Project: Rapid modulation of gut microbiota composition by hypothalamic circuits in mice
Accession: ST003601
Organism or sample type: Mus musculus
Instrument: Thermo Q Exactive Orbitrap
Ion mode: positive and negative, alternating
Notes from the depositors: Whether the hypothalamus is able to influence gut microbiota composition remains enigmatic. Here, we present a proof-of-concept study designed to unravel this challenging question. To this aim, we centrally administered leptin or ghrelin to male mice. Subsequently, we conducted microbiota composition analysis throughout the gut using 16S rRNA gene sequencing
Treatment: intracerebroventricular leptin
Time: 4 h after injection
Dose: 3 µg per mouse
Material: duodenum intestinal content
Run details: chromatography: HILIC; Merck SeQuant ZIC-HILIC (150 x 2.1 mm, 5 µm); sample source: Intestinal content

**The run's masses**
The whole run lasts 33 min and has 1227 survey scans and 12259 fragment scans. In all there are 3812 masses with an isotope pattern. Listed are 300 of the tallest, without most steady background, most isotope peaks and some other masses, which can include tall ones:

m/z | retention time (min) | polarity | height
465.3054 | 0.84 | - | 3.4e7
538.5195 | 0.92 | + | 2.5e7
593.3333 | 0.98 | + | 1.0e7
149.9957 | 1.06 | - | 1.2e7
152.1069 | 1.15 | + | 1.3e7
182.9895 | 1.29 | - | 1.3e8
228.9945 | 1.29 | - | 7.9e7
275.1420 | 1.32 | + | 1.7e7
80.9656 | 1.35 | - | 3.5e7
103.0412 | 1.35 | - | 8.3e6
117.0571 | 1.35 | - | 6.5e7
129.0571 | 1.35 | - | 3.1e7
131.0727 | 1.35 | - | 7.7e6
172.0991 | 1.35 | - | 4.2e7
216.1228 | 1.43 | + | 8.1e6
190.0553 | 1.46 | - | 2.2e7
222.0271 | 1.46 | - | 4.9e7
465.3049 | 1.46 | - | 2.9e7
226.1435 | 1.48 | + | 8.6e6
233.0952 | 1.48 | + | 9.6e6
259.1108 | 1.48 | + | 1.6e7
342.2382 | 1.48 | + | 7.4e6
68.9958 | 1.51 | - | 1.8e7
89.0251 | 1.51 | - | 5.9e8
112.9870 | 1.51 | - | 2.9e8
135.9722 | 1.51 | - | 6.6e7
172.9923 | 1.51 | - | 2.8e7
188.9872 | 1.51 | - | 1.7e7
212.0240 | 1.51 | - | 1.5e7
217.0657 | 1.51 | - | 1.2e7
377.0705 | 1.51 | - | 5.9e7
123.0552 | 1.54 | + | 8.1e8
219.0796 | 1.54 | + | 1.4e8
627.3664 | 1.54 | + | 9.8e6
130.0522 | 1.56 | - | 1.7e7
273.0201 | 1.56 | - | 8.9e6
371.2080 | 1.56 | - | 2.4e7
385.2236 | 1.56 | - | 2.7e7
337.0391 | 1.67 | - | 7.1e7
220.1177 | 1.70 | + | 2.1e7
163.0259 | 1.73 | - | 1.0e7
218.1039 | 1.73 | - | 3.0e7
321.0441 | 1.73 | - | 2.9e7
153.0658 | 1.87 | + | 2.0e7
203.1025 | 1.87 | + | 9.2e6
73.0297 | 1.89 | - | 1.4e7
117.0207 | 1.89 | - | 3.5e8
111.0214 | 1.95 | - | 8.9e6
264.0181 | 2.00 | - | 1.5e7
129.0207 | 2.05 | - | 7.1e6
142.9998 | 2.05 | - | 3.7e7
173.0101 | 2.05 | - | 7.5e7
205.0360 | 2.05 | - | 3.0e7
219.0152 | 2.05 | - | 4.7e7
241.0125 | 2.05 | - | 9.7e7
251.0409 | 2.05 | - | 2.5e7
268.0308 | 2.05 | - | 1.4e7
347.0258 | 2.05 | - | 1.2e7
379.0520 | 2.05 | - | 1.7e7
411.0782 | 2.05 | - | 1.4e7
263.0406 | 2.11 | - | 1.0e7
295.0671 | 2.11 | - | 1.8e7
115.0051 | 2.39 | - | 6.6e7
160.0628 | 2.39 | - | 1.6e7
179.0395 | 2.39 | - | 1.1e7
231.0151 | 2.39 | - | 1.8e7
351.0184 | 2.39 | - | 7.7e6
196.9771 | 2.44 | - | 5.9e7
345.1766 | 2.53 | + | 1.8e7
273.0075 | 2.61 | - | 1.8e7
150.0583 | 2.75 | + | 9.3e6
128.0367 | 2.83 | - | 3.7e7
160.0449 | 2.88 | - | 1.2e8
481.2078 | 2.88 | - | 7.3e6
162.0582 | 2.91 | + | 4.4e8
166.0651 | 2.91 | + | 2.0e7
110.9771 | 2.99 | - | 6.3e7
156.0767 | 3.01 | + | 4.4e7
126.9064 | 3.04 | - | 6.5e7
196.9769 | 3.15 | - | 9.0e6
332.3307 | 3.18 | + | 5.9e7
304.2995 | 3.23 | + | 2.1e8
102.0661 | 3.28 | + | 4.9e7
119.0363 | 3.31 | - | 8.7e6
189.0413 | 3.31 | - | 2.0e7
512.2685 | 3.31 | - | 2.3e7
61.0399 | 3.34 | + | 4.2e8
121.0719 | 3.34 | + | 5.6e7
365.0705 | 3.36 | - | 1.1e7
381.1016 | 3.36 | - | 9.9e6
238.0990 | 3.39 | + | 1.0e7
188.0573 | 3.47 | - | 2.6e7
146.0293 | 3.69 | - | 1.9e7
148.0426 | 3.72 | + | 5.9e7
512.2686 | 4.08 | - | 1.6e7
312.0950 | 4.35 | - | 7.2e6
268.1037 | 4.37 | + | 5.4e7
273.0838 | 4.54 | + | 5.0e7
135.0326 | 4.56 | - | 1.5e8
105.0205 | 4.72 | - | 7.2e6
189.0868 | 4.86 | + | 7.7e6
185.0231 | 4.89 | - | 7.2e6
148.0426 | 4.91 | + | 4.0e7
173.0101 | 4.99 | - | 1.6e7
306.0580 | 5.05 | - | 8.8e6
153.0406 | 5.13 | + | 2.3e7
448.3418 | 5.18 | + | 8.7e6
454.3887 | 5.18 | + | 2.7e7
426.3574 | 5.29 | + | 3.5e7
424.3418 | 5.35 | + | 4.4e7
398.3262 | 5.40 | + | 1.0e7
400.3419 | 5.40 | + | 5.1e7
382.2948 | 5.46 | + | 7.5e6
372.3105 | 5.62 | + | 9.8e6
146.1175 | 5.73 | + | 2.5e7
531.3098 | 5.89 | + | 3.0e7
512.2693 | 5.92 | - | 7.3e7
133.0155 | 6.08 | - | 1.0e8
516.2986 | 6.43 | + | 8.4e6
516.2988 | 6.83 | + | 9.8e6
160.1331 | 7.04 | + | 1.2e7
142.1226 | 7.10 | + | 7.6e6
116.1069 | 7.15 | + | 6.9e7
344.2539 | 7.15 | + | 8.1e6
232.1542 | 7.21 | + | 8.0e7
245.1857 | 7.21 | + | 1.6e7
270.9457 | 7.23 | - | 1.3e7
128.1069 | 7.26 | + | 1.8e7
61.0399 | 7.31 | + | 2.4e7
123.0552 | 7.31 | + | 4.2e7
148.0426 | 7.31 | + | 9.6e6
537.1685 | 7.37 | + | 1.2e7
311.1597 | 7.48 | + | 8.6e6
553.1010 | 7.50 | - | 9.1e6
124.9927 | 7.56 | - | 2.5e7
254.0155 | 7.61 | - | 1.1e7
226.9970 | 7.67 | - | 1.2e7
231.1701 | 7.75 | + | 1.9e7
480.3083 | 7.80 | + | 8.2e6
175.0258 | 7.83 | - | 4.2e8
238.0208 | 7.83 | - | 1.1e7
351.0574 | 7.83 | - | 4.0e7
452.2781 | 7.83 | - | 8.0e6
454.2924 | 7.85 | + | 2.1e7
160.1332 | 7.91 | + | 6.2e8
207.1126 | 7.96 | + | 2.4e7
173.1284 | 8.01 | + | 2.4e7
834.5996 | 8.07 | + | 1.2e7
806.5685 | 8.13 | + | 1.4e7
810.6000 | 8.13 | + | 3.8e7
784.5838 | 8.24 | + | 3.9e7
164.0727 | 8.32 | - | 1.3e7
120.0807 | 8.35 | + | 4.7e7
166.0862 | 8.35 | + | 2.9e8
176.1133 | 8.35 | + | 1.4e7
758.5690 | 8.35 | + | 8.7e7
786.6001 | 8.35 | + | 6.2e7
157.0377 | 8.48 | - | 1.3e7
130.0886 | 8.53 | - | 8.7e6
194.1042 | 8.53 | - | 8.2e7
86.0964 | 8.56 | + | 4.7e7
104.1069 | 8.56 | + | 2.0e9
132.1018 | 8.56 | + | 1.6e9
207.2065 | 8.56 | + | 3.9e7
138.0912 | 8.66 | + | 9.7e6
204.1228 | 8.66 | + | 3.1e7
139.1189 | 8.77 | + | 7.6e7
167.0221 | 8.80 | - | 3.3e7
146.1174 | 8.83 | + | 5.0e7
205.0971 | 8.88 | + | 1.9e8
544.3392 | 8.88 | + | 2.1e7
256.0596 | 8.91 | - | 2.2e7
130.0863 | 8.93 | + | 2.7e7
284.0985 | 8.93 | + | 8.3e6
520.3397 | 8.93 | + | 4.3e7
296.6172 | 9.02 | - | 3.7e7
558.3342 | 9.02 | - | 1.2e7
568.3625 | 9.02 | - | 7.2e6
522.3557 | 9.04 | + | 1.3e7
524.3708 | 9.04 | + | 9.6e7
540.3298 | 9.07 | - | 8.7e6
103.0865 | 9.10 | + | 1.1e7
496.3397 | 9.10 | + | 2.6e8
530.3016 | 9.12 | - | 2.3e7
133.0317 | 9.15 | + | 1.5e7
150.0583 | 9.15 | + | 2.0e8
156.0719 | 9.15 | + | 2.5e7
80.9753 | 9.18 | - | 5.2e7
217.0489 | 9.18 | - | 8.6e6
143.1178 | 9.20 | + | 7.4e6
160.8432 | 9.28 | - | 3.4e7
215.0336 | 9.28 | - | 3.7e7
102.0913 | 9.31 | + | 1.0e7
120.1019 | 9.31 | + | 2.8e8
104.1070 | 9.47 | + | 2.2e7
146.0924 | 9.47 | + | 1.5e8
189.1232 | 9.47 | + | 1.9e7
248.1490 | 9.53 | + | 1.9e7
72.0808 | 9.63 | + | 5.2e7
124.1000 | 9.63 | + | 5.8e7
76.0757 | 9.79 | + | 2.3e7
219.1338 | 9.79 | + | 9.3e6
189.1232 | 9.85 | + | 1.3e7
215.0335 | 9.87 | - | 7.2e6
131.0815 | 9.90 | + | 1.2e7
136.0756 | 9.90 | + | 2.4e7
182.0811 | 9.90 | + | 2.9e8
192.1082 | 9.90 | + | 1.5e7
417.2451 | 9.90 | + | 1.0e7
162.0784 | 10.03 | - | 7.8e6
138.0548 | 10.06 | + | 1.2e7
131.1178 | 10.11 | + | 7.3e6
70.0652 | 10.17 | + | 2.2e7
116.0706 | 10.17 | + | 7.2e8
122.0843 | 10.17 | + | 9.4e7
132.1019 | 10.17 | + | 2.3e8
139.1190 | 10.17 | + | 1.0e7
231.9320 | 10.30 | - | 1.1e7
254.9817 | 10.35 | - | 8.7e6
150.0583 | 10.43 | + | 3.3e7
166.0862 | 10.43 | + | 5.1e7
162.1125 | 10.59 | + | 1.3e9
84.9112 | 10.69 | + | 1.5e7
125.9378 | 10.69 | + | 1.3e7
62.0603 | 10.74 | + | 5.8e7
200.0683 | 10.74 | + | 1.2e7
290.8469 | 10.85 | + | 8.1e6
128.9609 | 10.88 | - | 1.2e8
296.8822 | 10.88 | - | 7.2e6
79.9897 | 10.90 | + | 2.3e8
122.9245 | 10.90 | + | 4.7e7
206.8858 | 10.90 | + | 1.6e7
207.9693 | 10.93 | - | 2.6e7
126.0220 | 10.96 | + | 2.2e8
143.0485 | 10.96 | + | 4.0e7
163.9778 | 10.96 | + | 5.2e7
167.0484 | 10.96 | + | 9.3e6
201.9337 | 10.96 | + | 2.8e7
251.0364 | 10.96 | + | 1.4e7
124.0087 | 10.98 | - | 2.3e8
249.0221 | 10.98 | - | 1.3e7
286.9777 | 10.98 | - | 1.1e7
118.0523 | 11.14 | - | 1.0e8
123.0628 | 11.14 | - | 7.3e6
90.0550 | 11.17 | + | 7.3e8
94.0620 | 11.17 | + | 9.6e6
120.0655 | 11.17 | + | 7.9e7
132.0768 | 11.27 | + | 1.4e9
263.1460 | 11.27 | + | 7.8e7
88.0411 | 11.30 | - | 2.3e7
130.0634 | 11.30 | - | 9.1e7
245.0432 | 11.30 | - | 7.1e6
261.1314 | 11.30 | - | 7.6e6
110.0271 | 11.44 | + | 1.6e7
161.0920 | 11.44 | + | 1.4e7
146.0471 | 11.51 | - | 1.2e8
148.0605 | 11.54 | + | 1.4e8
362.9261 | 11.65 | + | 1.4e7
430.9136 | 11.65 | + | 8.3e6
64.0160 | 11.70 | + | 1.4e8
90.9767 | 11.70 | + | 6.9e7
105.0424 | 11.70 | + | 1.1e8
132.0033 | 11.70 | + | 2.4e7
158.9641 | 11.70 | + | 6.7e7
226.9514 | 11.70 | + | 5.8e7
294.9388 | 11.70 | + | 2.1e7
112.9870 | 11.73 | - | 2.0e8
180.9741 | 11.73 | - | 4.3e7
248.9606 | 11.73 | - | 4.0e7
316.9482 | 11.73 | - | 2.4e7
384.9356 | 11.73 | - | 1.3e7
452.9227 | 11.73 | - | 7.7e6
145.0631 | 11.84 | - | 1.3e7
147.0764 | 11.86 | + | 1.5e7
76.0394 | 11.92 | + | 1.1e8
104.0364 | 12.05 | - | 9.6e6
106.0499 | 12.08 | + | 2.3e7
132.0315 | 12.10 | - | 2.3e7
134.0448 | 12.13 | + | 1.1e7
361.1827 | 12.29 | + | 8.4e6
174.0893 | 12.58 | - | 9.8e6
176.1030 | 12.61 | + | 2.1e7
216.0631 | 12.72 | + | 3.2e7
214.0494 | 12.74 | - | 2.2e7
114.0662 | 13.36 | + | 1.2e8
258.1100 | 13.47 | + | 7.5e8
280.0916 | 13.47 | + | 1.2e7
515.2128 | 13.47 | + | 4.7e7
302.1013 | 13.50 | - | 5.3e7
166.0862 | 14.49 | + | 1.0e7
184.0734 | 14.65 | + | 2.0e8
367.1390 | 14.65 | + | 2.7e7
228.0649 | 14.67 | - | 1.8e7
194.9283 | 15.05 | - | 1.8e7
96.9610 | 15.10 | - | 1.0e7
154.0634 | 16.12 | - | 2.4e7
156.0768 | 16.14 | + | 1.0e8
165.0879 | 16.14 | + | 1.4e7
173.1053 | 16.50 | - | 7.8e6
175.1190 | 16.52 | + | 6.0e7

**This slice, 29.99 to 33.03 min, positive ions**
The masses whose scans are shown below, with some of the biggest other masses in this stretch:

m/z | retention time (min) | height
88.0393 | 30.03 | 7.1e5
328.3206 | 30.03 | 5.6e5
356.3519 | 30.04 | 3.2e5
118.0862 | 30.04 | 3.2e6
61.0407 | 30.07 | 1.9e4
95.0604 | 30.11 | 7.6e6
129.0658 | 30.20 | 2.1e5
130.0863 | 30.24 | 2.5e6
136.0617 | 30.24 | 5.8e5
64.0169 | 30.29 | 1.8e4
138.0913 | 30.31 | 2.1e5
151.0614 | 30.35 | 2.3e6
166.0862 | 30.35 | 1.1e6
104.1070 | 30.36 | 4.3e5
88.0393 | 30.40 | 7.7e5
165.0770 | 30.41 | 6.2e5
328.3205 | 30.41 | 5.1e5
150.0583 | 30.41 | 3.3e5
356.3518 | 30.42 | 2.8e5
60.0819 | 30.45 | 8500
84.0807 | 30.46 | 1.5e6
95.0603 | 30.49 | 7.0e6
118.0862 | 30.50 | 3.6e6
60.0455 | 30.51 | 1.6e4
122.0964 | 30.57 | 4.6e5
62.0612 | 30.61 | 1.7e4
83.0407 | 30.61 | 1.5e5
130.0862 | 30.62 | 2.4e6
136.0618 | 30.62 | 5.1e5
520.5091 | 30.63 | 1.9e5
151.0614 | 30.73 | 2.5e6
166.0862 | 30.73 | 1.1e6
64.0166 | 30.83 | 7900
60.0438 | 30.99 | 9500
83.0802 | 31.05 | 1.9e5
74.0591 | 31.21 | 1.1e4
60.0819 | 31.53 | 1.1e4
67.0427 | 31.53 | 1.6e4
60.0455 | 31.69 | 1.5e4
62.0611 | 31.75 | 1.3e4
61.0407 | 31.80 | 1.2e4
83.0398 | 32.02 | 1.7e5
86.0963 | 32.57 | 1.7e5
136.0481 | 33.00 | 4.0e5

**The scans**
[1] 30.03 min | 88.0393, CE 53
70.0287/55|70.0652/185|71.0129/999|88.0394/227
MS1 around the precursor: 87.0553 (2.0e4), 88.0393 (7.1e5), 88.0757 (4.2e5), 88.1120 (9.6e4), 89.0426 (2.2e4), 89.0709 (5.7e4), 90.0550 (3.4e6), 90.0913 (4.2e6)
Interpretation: Ion formula C3H6NO2+; adduct and structure open.

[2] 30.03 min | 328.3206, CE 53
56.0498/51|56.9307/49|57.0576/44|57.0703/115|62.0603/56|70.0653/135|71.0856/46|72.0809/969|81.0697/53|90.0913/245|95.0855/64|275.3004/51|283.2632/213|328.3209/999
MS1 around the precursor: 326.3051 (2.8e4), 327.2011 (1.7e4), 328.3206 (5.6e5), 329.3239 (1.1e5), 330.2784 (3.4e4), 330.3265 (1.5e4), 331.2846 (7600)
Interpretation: Likely formula C20H41NO2 ([M+H]+, ion C20H42NO2+). Likely class: Fatty Acyls.
Ranked candidates for C20H41NO2 [M+H]+: 2-(dimethylamino)ethyl hexadecanoate, CCCCCCCCCCCCCCCC(=O)OCCN(C)C (0.16); 1-(dimethylamino)ethyl hexadecanoate, CCCCCCCCCCCCCCCC(=O)OC(C)N(C)C (0.09); none of these (0.75)

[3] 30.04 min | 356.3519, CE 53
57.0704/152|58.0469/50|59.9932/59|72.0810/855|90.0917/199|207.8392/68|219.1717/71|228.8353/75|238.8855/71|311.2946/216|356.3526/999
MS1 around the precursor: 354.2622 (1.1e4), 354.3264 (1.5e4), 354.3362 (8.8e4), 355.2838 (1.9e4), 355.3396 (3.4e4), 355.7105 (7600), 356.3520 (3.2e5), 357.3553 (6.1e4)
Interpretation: Likely formula C22H45NO2 ([M+H]+, ion C22H46NO2+). Likely class: Fatty Acyls.
Ranked candidates for C22H45NO2 [M+H]+: 2-(dimethylamino)ethyl octadecanoate, CCCCCCCCCCCCCCCCCC(=O)OCCN(C)C (0.28); 1-(dimethylamino)ethyl octadecanoate, CCCCCCCCCCCCCCCCCC(=O)OC(C)N(C)C (0.04); none of these (0.68)

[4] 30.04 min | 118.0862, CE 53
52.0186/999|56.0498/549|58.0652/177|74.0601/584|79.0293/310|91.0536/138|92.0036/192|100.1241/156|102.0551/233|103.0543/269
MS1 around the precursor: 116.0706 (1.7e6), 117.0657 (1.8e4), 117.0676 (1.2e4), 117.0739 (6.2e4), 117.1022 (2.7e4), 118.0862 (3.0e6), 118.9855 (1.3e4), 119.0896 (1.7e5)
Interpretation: Ion formula C5H12NO2+; adduct and structure open.

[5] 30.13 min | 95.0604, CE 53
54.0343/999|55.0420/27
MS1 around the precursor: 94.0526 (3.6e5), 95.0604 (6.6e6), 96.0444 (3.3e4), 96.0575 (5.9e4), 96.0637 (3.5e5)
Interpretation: Ion formula C5H7N2+; adduct and structure open.

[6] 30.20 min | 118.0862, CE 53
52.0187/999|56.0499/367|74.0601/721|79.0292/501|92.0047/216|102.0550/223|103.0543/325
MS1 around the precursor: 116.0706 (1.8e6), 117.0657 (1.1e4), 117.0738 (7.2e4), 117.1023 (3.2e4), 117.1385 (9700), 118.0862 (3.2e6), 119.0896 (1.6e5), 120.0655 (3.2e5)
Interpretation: Ion formula C5H12NO2+; adduct and structure open.

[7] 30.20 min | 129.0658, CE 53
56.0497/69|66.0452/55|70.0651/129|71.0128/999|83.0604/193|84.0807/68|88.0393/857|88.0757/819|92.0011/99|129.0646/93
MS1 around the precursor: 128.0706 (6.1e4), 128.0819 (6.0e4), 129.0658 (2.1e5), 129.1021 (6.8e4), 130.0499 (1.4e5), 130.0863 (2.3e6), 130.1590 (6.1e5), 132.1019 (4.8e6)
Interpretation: Ion formula C5H9N2O2+; adduct and structure open.

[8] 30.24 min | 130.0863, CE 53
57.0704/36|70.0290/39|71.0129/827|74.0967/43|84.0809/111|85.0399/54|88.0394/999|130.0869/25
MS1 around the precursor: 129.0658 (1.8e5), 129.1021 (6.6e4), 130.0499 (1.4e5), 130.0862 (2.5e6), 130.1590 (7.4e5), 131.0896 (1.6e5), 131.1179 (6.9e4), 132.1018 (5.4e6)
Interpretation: Fragments: 88.0394 C3H6NO2+, 71.0129 C3H3O2+. Likely formula C6H11NO2 ([M+H]+, ion C6H12NO2+).
Ranked candidates for C6H11NO2 [M+H]+: CC(C)NC(=O)C=CO (in silico) (0.09); 3-propoxyprop-2-enamide, CCCOC=CC(N)=O (0.03); 3-hydroxy-N-propylprop-2-enamide, CCCNC(=O)C=CO (0.03); none of these (0.85)

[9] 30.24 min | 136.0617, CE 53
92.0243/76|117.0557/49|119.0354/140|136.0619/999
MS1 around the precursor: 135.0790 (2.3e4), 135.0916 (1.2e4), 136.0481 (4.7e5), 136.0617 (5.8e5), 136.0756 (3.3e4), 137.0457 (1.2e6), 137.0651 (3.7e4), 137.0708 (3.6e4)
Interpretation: Ion formula C5H6N5+; adduct and structure open.

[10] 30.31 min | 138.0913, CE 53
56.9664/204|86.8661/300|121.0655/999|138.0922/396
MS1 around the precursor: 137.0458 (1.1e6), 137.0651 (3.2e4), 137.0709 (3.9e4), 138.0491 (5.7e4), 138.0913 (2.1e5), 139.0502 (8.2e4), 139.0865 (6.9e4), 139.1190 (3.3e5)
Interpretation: Ion formula C8H12NO+; adduct and structure open.

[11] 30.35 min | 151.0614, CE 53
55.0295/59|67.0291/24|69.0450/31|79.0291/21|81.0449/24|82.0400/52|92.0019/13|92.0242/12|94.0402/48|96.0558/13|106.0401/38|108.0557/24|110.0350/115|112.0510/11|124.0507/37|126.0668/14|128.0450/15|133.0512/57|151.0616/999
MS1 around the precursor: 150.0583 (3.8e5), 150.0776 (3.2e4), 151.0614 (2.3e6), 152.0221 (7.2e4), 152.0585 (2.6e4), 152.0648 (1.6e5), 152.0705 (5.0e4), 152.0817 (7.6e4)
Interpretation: Ion formula C6H7N4O+; adduct and structure open. Likely class: Imidazopyrimidines.

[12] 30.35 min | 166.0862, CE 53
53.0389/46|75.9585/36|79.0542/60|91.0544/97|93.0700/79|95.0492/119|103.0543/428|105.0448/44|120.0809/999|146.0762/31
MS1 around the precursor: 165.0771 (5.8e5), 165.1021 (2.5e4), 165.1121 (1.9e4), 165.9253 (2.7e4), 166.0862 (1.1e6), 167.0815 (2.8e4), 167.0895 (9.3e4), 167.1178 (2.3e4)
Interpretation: Phenylalanine, C9H11NO2, [M+H]+, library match (level 2). SMILES NC(Cc1ccccc1)C(=O)O A positional isomer or stereoisomer could give the same spectrum.

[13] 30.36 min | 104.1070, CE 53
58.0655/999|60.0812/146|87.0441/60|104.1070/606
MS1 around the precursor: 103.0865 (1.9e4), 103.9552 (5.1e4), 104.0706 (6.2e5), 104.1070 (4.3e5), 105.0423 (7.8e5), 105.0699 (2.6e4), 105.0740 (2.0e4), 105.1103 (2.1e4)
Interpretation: Assigned product ions: 60.0812 C3H10N+, 58.0655 C3H8N+. Ion formula C5H14NO+; adduct and structure open.

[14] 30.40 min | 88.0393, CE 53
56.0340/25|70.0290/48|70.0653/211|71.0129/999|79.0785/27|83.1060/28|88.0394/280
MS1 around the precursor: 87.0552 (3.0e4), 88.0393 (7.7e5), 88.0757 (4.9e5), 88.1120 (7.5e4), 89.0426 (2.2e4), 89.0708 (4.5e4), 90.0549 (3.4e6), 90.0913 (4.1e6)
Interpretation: Fragments: 71.0129 C3H3O2+, 70.0290 C3H4NO+. Ion formula C3H6NO2+; adduct and structure open.

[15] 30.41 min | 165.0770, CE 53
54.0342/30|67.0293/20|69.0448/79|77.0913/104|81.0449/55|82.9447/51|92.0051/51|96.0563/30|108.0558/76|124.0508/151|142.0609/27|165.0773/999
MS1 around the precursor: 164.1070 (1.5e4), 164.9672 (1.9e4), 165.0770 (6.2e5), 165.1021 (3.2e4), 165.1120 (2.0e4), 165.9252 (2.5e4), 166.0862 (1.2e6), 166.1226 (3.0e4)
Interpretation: Ion formula C7H9N4O+; adduct and structure open. Likely class: Imidazopyrimidines.

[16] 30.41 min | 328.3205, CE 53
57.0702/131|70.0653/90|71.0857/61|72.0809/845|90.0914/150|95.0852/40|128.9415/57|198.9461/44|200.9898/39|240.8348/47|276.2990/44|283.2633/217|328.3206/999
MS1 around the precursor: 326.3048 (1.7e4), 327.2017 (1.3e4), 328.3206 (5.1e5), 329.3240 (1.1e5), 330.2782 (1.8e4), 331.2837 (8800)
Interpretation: Assigned product ions: 283.2633 C18H35O2+, 90.0914 C4H12NO+, 72.0809 C4H10N+, 57.0702 C4H9+. Likely formula C20H41NO2 ([M+H]+, ion C20H42NO2+).
Ranked candidates for C20H41NO2 [M+H]+: 2-(dimethylamino)ethyl hexadecanoate, CCCCCCCCCCCCCCCC(=O)OCCN(C)C (0.16); 1-(dimethylamino)ethyl hexadecanoate, CCCCCCCCCCCCCCCC(=O)OC(C)N(C)C (0.09); none of these (0.75)

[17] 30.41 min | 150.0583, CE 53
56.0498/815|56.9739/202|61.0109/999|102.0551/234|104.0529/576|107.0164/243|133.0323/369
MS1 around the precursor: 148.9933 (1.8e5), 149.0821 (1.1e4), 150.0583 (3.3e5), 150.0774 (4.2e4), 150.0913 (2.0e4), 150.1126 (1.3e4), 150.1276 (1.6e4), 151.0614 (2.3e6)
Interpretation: Neutral formula C5H11NO2S ([M+H]+); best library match Methionine, SMILES CSCCC(N)C(=O)O.

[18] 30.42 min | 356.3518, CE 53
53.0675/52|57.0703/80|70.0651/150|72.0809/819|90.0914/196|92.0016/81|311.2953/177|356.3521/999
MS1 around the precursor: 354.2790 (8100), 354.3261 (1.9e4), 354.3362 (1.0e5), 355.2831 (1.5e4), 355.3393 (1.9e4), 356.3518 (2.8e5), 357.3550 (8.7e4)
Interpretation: Fragment formulas: 311.2953 C20H39O2+, 90.0914 C4H12NO+, 72.0809 C4H10N+. Likely formula C22H45NO2 ([M+H]+, ion C22H46NO2+).
Ranked candidates for C22H45NO2 [M+H]+: 2-(dimethylamino)ethyl octadecanoate, CCCCCCCCCCCCCCCCCC(=O)OCCN(C)C (0.28); 1-(dimethylamino)ethyl octadecanoate, CCCCCCCCCCCCCCCCCC(=O)OC(C)N(C)C (0.04); none of these (0.68)

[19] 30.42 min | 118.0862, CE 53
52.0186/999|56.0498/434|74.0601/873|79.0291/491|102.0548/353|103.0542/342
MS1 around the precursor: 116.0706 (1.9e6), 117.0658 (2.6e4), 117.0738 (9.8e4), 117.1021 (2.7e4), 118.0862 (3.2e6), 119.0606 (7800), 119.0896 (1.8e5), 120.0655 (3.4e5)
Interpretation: Ion formula C5H12NO2+; adduct and structure open.

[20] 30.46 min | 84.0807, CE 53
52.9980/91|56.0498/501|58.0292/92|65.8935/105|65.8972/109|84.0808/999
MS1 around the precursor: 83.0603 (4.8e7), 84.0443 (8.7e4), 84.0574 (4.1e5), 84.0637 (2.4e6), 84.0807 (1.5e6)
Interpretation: Ion formula C5H10N+; adduct and structure open. May be an in-source fragment.

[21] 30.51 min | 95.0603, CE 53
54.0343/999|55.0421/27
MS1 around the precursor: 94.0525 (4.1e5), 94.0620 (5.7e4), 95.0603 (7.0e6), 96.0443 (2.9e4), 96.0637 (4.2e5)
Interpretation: Ion formula C5H7N2+; adduct and structure open.

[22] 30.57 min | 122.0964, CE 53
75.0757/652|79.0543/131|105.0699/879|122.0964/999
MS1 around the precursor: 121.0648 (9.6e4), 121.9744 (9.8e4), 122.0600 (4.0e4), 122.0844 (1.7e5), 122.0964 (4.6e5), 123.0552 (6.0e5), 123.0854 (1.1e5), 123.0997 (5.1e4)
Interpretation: Ion formula C8H12N+; adduct and structure open.

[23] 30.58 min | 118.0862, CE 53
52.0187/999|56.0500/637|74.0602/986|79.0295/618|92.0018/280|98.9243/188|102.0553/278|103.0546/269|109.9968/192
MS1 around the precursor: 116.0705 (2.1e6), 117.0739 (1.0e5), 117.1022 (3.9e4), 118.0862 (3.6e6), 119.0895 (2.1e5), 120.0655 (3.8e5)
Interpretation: Peaks explained: 74.0602 C3H8NO+, 56.0500 C3H6N+, 52.0187 C3H2N+. Ion formula C5H12NO2+; adduct and structure open.

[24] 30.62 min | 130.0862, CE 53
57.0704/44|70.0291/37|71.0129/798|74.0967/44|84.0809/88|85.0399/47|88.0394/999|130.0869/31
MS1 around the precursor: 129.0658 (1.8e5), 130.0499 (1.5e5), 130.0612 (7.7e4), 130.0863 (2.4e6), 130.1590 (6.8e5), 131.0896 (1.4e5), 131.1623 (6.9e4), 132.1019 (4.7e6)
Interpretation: Assigned product ions: 88.0394 C3H6NO2+, 84.0809 C5H10N+, 74.0967 C4H12N+, 71.0129 C3H3O2+. Likely formula C6H11NO2 ([M+H]+, ion C6H12NO2+).
Ranked candidates for C6H11NO2 [M+H]+: CC(C)NC(=O)C=CO (in silico) (0.09); 3-propoxyprop-2-enamide, CCCOC=CC(N)=O (0.03); 3-hydroxy-N-propylprop-2-enamide, CCCNC(=O)C=CO (0.03); none of these (0.85)

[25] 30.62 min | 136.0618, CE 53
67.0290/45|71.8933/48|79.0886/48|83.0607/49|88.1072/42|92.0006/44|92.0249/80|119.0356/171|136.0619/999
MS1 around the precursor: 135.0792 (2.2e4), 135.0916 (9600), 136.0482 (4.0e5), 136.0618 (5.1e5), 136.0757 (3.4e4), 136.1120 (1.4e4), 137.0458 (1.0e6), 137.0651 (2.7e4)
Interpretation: Fragments: 119.0356 C5H3N4+, 92.0249 C4H2N3+, 67.0290 C3H3N2+. Ion formula C5H6N5+; adduct and structure open.

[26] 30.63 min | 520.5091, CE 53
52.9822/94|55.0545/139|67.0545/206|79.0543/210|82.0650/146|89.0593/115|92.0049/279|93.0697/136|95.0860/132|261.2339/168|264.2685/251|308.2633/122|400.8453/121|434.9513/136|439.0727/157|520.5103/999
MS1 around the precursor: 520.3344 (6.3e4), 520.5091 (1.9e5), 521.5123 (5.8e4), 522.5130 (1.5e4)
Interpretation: Peaks explained: 264.2685 C18H34N+, 79.0543 C6H7+. Lipid: Cer 18:1;O2/16:0 (C34H67NO3, [M+H-H2O]+). Double-bond positions are not determined.

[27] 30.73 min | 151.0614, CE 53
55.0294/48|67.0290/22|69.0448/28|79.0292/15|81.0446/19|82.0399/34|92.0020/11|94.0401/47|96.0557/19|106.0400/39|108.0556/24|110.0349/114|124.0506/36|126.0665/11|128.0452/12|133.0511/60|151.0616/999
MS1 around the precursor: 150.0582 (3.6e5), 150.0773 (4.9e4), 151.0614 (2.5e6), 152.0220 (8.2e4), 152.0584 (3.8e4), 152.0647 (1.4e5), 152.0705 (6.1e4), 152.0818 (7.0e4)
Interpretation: Peaks explained: 133.0511 C6H5N4+, 110.0349 C4H4N3O+. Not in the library, but it fragments like Hypoxanthine (O=c1[nH]cnc2[nH]cnc12) offset by +14.0157 = +CH2. Formula C6H6N4O, [M+H]+. The link is tentative.

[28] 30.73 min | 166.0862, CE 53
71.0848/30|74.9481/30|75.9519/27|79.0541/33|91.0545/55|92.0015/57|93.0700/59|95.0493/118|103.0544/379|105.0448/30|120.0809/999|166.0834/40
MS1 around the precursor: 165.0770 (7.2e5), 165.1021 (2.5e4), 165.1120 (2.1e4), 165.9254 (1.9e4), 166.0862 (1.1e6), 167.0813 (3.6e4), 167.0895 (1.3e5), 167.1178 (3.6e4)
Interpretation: The precursor loses CH2O2 (formic acid (or H2O + CO)) to 120.0809. Marker ions: 120.0809 phenylalanine immonium. [M+H]+ of Phenylalanine (C9H11NO2); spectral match. NC(Cc1ccccc1)C(=O)O

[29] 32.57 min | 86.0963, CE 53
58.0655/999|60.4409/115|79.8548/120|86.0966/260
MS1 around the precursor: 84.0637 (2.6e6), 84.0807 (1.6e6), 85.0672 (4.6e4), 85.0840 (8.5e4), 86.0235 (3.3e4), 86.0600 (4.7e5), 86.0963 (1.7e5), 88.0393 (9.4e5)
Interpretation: Precursor loses C2H4 to 58.0655. Ion formula C5H12N+; adduct and structure open. This ion alone may not settle the call. The spectrum may be mixed.

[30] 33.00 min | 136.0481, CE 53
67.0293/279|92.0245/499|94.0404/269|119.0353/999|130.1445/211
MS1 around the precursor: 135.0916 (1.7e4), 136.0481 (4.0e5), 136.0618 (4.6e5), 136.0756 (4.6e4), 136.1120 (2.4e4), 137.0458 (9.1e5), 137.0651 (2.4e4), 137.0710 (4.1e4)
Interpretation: Ion formula C4H7N3NaO+; adduct and structure open. This ion alone may not settle the call. The spectrum may be mixed.

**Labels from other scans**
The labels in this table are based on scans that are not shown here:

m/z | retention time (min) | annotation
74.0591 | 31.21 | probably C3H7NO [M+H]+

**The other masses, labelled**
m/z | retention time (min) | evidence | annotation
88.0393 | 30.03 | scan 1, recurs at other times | C3H6NO2+ (perhaps background, or a peak's tail)
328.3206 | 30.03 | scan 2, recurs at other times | probably C20H41NO2 [M+H]+ (perhaps background, or a peak's tail)
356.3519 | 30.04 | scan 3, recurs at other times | probably C22H45NO2 [M+H]+ (perhaps background, or a peak's tail)
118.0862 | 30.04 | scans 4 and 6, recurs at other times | C5H12NO2+ (perhaps background, or a peak's tail)
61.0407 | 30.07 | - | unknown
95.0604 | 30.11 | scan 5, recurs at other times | C5H7N2+ (perhaps background, or a peak's tail)
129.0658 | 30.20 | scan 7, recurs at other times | C5H9N2O2+ (perhaps background, or a peak's tail)
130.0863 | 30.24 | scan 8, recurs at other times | probably C6H11NO2 [M+H]+ (perhaps background, or a peak's tail)
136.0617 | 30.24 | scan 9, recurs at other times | C5H6N5+ (perhaps background, or a peak's tail)
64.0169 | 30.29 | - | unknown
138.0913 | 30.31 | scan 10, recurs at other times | C8H12NO+ (perhaps background, or a peak's tail)
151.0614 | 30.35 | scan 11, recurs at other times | C6H7N4O+ (perhaps background, or a peak's tail)
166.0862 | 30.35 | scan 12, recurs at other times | putatively Phenylalanine, C9H11NO2 [M+H]+ (perhaps background, or a peak's tail)
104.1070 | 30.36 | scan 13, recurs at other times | C5H14NO+ (perhaps background, or a peak's tail)
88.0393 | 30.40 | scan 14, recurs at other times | C3H6NO2+ (perhaps background, or a peak's tail)
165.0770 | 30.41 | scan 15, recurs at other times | C7H9N4O+ (perhaps background, or a peak's tail)
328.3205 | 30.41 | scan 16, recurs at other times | probably C20H41NO2 [M+H]+ (perhaps background, or a peak's tail)
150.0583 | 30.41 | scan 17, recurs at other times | putatively Methionine, C5H11NO2S [M+H]+ (perhaps background, or a peak's tail)
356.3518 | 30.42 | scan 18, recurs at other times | probably C22H45NO2 [M+H]+ (perhaps background, or a peak's tail)
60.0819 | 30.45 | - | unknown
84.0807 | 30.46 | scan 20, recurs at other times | C5H10N+ (perhaps background, or a peak's tail)
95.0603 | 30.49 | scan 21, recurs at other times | C5H7N2+ (perhaps background, or a peak's tail)
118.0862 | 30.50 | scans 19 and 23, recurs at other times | C5H12NO2+ (perhaps background, or a peak's tail)
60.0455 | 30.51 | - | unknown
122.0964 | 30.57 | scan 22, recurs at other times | C8H12N+ (perhaps background, or a peak's tail)
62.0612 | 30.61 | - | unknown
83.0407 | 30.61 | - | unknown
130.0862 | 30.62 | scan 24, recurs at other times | probably C6H11NO2 [M+H]+ (perhaps background, or a peak's tail)
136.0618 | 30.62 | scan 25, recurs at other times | C5H6N5+ (perhaps background, or a peak's tail)
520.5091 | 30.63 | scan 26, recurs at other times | Cer 18:1;O2/16:0, C34H67NO3 [M+H-H2O]+ (perhaps background, or a peak's tail)
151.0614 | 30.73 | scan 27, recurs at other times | probably C6H6N4O [M+H]+ (perhaps background, or a peak's tail)
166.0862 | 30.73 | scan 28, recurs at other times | putatively Phenylalanine, C9H11NO2 [M+H]+ (perhaps background, or a peak's tail)
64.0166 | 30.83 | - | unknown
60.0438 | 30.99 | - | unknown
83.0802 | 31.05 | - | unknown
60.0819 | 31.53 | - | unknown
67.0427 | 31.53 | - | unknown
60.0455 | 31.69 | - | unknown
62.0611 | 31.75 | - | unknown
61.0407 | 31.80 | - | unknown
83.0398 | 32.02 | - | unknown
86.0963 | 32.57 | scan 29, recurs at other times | probably C5H12N+ (the spectrum may be mixed) (perhaps background, or a peak's tail)
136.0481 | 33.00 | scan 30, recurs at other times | probably C4H7N3NaO+ (the spectrum may be mixed) (perhaps background, or a peak's tail)